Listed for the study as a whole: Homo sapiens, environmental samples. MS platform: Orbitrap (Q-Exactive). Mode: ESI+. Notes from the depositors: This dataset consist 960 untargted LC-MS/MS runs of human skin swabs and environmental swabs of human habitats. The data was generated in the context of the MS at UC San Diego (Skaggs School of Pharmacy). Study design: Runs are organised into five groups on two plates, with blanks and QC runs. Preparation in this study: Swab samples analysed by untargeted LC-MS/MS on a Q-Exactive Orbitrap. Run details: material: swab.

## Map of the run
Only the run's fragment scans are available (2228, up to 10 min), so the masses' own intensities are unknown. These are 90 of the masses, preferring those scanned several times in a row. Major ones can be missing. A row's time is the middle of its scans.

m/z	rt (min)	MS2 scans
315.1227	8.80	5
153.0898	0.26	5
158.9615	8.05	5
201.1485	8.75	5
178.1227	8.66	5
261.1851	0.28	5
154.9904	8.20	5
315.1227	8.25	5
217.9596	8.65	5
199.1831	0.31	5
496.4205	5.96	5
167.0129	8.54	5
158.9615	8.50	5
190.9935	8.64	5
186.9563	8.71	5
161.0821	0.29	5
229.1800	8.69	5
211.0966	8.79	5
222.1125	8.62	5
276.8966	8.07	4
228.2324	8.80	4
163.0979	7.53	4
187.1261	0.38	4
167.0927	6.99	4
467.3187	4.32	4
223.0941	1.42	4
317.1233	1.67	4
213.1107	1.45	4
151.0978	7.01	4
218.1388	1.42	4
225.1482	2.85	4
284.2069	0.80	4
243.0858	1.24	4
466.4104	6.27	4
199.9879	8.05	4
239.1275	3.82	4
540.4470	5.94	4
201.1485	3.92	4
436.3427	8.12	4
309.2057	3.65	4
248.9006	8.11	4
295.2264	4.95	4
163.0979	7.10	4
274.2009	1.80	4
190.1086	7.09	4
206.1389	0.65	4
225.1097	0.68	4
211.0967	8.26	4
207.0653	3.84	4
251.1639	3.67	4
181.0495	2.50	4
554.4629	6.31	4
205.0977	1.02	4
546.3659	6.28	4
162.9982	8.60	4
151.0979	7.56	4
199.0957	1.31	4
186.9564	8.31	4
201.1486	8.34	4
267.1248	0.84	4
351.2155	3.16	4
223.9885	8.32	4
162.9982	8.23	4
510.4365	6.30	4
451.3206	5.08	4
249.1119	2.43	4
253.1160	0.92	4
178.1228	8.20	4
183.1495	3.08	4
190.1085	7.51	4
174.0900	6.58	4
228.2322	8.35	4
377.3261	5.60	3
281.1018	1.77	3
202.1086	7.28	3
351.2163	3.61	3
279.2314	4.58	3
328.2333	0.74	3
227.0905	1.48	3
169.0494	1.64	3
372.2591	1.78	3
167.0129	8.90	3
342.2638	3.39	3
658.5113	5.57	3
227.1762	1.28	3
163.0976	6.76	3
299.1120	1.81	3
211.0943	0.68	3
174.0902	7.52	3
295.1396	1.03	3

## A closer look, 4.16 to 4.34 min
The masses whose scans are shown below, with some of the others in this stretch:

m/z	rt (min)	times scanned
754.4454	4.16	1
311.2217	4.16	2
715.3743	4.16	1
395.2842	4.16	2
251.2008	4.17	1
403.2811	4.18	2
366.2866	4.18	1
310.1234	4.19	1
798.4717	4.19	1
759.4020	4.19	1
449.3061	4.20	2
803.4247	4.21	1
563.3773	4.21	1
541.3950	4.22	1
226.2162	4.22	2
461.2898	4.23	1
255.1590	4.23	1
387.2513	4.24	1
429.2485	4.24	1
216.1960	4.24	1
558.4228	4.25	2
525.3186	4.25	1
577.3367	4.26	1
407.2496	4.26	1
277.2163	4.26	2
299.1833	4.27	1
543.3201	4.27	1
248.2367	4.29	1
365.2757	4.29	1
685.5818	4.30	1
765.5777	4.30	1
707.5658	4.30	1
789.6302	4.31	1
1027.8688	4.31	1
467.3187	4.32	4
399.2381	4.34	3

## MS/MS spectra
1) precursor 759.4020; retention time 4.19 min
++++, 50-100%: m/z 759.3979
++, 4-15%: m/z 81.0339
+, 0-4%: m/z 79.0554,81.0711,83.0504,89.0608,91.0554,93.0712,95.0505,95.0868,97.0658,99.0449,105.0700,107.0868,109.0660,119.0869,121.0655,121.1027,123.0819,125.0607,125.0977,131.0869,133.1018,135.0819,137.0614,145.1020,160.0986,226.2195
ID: By mass alone: 145.1020 C11H13+, 133.1018 C10H13+, 121.0655 C8H9O+, 105.0700 C8H9+, 99.0449 C5H7O2+, 81.0339 C5H5O+.

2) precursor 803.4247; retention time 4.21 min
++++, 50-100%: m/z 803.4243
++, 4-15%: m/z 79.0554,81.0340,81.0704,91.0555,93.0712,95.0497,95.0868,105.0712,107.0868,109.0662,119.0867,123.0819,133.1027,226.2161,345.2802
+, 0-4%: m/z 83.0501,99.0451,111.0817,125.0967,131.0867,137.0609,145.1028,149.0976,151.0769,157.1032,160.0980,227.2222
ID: By mass alone: 125.0967 C8H13O+, 95.0497 C6H7O+, 81.0704 C6H9+, 81.0340 C5H5O+.

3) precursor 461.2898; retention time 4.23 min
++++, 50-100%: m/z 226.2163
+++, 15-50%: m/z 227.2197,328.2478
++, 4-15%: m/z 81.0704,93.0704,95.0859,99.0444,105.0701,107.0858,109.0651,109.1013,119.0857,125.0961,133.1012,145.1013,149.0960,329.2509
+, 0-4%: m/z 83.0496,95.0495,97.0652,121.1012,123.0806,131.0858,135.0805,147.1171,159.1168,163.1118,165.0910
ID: By mass alone: 133.1012 C10H13+, 125.0961 C8H13O+, 107.0858 C8H11+, 99.0444 C5H7O2+, 95.0859 C7H11+, 93.0704 C7H9+, 81.0704 C6H9+.

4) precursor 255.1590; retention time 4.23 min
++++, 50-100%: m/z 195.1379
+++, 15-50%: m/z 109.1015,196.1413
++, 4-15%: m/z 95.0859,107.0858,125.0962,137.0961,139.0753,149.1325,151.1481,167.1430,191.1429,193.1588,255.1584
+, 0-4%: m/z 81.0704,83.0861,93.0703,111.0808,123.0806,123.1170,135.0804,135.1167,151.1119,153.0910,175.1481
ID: Composition C14H23O4+; not identified further. Estimated probability 0.99.
Assigned peaks:
255.1584: C14H23O4+ (precursor)
195.1379: C12H19O2+
193.1588: C13H21O+
191.1429: C13H19O+
167.1430: C11H19O+
151.1481: C11H19+
149.1325: C11H17+
139.0753: C8H11O2+
137.0961: C9H13O+
125.0962: C8H13O+
109.1015: C8H13+
107.0858: C8H11+
95.0859: C7H11+

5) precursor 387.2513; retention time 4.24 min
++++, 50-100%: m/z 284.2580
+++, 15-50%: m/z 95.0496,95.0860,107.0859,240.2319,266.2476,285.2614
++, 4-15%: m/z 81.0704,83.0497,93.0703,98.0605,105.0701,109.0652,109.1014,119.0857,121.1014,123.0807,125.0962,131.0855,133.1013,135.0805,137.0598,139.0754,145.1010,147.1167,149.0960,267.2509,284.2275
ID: Composition C24H35O4+; not identified further. This scan alone may not settle the call. Much of the strong signal is not assigned to this ion.

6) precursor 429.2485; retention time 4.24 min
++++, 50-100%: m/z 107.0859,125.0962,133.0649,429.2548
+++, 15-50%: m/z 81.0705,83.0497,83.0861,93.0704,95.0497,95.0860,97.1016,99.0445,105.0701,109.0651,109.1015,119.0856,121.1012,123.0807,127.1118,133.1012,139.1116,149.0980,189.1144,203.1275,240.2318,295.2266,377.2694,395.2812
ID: Candidate ion formulas, none certain: C22H37O8+, score 0.84; C23H33N4O4+, score 0.15. Under C22H37O8+: fragment formulas: 295.2266 C18H31O3+, 203.1275 C10H19O4+, 139.1116 C9H15O+, 133.1012 C10H13+, 133.0649 C9H9O+, 127.1118 C8H15O+, 125.0962 C8H13O+, 121.1012 C9H13+, 119.0856 C9H11+, 109.1015 C8H13+, 109.0651 C7H9O+, 107.0859 C8H11+, 105.0701 C8H9+, 99.0445 C5H7O2+, 97.1016 C7H13+, 95.0860 C7H11+, 95.0497 C6H7O+, 93.0704 C7H9+, 83.0861 C6H11+, 83.0497 C5H7O+, 81.0705 C6H9+.

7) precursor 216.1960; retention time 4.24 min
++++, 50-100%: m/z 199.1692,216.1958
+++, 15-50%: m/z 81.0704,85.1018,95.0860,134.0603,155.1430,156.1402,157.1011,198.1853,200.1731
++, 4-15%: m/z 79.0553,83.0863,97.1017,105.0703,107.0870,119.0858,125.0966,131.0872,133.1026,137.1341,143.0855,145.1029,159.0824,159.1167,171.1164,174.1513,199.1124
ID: C12H26NO2+; most likely C12H25NO2 as [M+H]+. No structure assigned. Estimated probability 0.96.
Chance of each structure for C12H25NO2 [M+H]+:
NAE 10:0, CCCCCCCCCC(=O)NCCO 0.46
2-aminoethyl decanoate, CCCCCCCCCC(=O)OCCN 0.06
something else 0.48
Assigned peaks:
216.1958: C12H26NO2+ (precursor)
199.1692: C12H23O2+
198.1853: C12H24NO+
155.1430: C10H19O+
105.0703: C8H9+
97.1017: C7H13+
95.0860: C7H11+
85.1018: C6H13+
83.0863: C6H11+
81.0704: C6H9+

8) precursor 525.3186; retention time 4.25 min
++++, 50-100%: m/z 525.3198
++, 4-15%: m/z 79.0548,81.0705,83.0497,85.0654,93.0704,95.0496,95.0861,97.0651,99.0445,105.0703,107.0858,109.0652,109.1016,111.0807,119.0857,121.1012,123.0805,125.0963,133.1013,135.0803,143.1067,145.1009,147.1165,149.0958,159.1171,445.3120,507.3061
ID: Best ion formula, uncertain: C30H46NaO6+. Another ion of the same compound would help confirm this. Estimated probability 0.67.
Assigned peaks:
525.3198: C30H46NaO6+ (precursor)
159.1171: C12H15+
149.0958: C10H13O+
147.1165: C11H15+
145.1009: C11H13+
143.1067: C8H15O2+
133.1013: C10H13+
125.0963: C8H13O+
121.1012: C9H13+
119.0857: C9H11+
111.0807: C7H11O+
109.1016: C8H13+
109.0652: C7H9O+
107.0858: C8H11+
105.0703: C8H9+
99.0445: C5H7O2+
97.0651: C6H9O+
95.0861: C7H11+
95.0496: C6H7O+
93.0704: C7H9+
85.0654: C5H9O+
83.0497: C5H7O+
81.0705: C6H9+
79.0548: C6H7+

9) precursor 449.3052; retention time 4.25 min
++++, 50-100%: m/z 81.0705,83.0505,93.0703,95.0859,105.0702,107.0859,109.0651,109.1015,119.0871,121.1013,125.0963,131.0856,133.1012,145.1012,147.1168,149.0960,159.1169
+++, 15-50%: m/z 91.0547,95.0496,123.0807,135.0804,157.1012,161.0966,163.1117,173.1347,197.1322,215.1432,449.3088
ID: Precursor ion composition C30H41O3+; no structure assigned.
Assigned peaks:
449.3088: C30H41O3+ (precursor)
215.1432: C15H19O+
197.1322: C15H17+
163.1117: C11H15O+
161.0966: C11H13O+
159.1169: C12H15+
157.1012: C12H13+
149.0960: C10H13O+
147.1168: C11H15+
145.1012: C11H13+
133.1012: C10H13+
131.0856: C10H11+
125.0963: C8H13O+
121.1013: C9H13+
109.1015: C8H13+
109.0651: C7H9O+
107.0859: C8H11+
105.0702: C8H9+
95.0859: C7H11+
95.0496: C6H7O+
93.0703: C7H9+
91.0547: C7H7+
81.0705: C6H9+

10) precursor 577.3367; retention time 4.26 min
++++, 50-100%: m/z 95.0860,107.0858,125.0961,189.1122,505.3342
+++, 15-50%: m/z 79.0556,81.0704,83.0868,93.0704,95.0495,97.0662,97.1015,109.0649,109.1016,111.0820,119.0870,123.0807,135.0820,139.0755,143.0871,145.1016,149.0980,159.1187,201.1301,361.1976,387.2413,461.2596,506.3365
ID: By mass alone: 145.1016 C11H13+, 125.0961 C8H13O+, 109.1016 C8H13+, 109.0649 C7H9O+, 107.0858 C8H11+, 97.1015 C7H13+, 95.0860 C7H11+, 95.0495 C6H7O+, 93.0704 C7H9+, 81.0704 C6H9+.

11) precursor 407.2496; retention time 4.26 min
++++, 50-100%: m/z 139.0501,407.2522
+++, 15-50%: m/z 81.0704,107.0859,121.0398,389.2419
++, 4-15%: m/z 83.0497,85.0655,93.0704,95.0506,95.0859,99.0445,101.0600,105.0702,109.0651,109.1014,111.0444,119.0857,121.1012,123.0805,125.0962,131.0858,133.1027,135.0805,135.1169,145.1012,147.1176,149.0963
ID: By mass alone: 149.0963 C10H13O+, 147.1176 C11H15+, 145.1012 C11H13+, 139.0501 C6H7N2O2+, 135.1169 C10H15+, 131.0858 C10H11+, 125.0962 C8H13O+, 121.1012 C9H13+, 119.0857 C9H11+, 111.0444 C6H7O2+, 109.1014 C8H13+, 109.0651 C7H9O+, 107.0859 C8H11+, 105.0702 C8H9+, 101.0600 C5H9O2+, 99.0445 C5H7O2+, 95.0859 C7H11+, 93.0704 C7H9+, 85.0655 C5H9O+, 83.0497 C5H7O+, 81.0704 C6H9+.

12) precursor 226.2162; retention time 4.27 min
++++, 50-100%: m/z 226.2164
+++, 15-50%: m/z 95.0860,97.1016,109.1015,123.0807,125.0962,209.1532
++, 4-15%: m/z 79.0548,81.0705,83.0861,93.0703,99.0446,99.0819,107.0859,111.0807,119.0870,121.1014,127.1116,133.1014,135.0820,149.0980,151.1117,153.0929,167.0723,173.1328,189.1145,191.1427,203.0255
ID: Best ion formula, uncertain: C14H28NO+. This scan alone may not settle the call. Estimated probability 0.81.
Assigned peaks:
226.2164: C14H28NO+ (precursor)
127.1116: C8H15O+
125.0962: C8H13O+
121.1014: C9H13+
111.0807: C7H11O+
109.1015: C8H13+
107.0859: C8H11+
97.1016: C7H13+
95.0860: C7H11+
93.0703: C7H9+
83.0861: C6H11+
81.0705: C6H9+
79.0548: C6H7+

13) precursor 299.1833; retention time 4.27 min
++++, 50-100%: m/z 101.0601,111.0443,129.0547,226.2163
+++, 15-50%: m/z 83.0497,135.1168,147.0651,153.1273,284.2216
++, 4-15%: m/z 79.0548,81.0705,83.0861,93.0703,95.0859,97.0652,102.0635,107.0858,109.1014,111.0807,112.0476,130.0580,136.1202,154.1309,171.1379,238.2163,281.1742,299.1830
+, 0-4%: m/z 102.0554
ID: Composition C16H27O5+; not identified further. Estimated probability 1.00.
Assigned peaks:
299.1830: C16H27O5+ (precursor)
281.1742: C16H25O4+
171.1379: C10H19O2+
153.1273: C10H17O+
147.0651: C6H11O4+
135.1168: C10H15+
129.0547: C6H9O3+
111.0807: C7H11O+
111.0443: C6H7O2+
109.1014: C8H13+
107.0858: C8H11+
101.0601: C5H9O2+
97.0652: C6H9O+
95.0859: C7H11+
93.0703: C7H9+
83.0861: C6H11+
83.0497: C5H7O+
81.0705: C6H9+
79.0548: C6H7+

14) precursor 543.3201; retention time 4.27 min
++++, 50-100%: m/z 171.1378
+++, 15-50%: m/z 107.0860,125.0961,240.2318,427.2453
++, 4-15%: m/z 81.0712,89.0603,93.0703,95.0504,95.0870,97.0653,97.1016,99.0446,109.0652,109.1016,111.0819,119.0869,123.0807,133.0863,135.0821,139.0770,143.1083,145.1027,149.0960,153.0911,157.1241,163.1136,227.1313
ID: Candidate ion formulas, none certain: C27H48N2O7P+, score 0.12. By mass alone: 133.0863 C6H13O3+, 125.0961 C8H13O+, 109.1016 C8H13+, 109.0652 C7H9O+, 107.0860 C8H11+, 99.0446 C5H7O2+, 97.1016 C7H13+, 97.0653 C6H9O+, 93.0703 C7H9+, 89.0603 C4H9O2+.

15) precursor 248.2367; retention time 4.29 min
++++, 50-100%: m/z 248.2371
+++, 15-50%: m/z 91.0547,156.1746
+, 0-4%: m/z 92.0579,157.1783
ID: Composition C17H30N+; not identified further. Estimated probability 1.00. Likely class: Benzene and substituted derivatives.
Assigned peaks:
248.2371: C17H30N+ (precursor)
156.1746: C10H22N+
91.0547: C7H7+

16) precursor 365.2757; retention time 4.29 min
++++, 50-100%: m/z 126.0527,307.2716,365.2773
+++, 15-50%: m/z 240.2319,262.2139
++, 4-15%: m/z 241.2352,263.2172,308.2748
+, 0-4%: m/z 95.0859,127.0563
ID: Lauramidopropyl betaine, CCCCCCCCCCCC(=O)NCCC[N+](C)(C)CC(=O)[O-] or a close isomer (C19H38N2O3, [M+Na]+). Estimated probability 0.93. Likely class: Carboxylic acids and derivatives.
Assigned peaks:
365.2773: C19H38N2NaO3+ (precursor)
307.2716: C17H36N2NaO+
262.2139: C15H29NNaO+
240.2319: C15H30NO+
126.0527: C4H9NNaO2+

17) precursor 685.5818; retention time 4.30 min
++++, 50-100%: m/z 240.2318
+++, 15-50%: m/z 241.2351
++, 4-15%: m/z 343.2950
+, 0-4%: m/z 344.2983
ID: Composition C38H77N4O6+; not identified further. Estimated probability 0.97.
Assigned peaks:
343.2950: C19H39N2O3+
240.2318: C15H30NO+

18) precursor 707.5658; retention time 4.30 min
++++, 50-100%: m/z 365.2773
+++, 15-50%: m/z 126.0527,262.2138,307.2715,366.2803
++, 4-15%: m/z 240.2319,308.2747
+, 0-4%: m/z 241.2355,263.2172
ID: Composition C38H76N4NaO6+; not identified further. Estimated probability 0.98.
Assigned peaks:
240.2319: C15H30NO+
126.0527: C4H9NNaO2+

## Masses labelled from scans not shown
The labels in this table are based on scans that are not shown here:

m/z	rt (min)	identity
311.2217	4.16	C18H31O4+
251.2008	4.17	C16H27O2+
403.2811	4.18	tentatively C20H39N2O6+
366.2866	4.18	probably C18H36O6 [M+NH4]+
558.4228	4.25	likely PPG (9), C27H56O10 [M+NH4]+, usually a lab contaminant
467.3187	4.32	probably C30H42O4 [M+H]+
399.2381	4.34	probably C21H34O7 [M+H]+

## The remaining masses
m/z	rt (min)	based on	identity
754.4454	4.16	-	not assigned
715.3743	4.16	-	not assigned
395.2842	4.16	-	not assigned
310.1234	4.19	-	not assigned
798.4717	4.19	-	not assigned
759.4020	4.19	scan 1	not assigned
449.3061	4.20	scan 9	C30H41O3+
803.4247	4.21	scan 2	not assigned
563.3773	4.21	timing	probably [M+Na]+ of the molecule that gives 558.4228 (likely PPG (9)), usually a lab contaminant
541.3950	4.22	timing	probably [M+H]+ of the molecule that gives 558.4228 (likely PPG (9)), usually a lab contaminant
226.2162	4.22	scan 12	tentatively C14H28NO+
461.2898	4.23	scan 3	not assigned
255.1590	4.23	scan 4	C14H23O4+
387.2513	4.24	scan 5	probably C24H35O4+ (the spectrum may be mixed)
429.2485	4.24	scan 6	not assigned
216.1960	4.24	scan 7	probably C12H25NO2 [M+H]+
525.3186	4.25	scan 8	tentatively C30H46NaO6+
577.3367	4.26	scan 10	not assigned
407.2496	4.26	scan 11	not assigned
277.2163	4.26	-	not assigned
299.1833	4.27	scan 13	C16H27O5+
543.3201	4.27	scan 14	not assigned
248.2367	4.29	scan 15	C17H30N+
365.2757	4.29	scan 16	Lauramidopropyl betaine or an isomer, C19H38N2O3 [M+Na]+, usually a lab contaminant
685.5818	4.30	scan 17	C38H77N4O6+
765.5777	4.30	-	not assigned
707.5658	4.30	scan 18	C38H76N4NaO6+
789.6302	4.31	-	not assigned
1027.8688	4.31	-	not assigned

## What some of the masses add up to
- At 4.25 min, 3 masses probably come from one molecule, likely PPG (9) (C27H56O10), usually a lab contaminant: 558.4228 [M+NH4]+, 541.3950 [M+H]+ and 563.3773 [M+Na]+.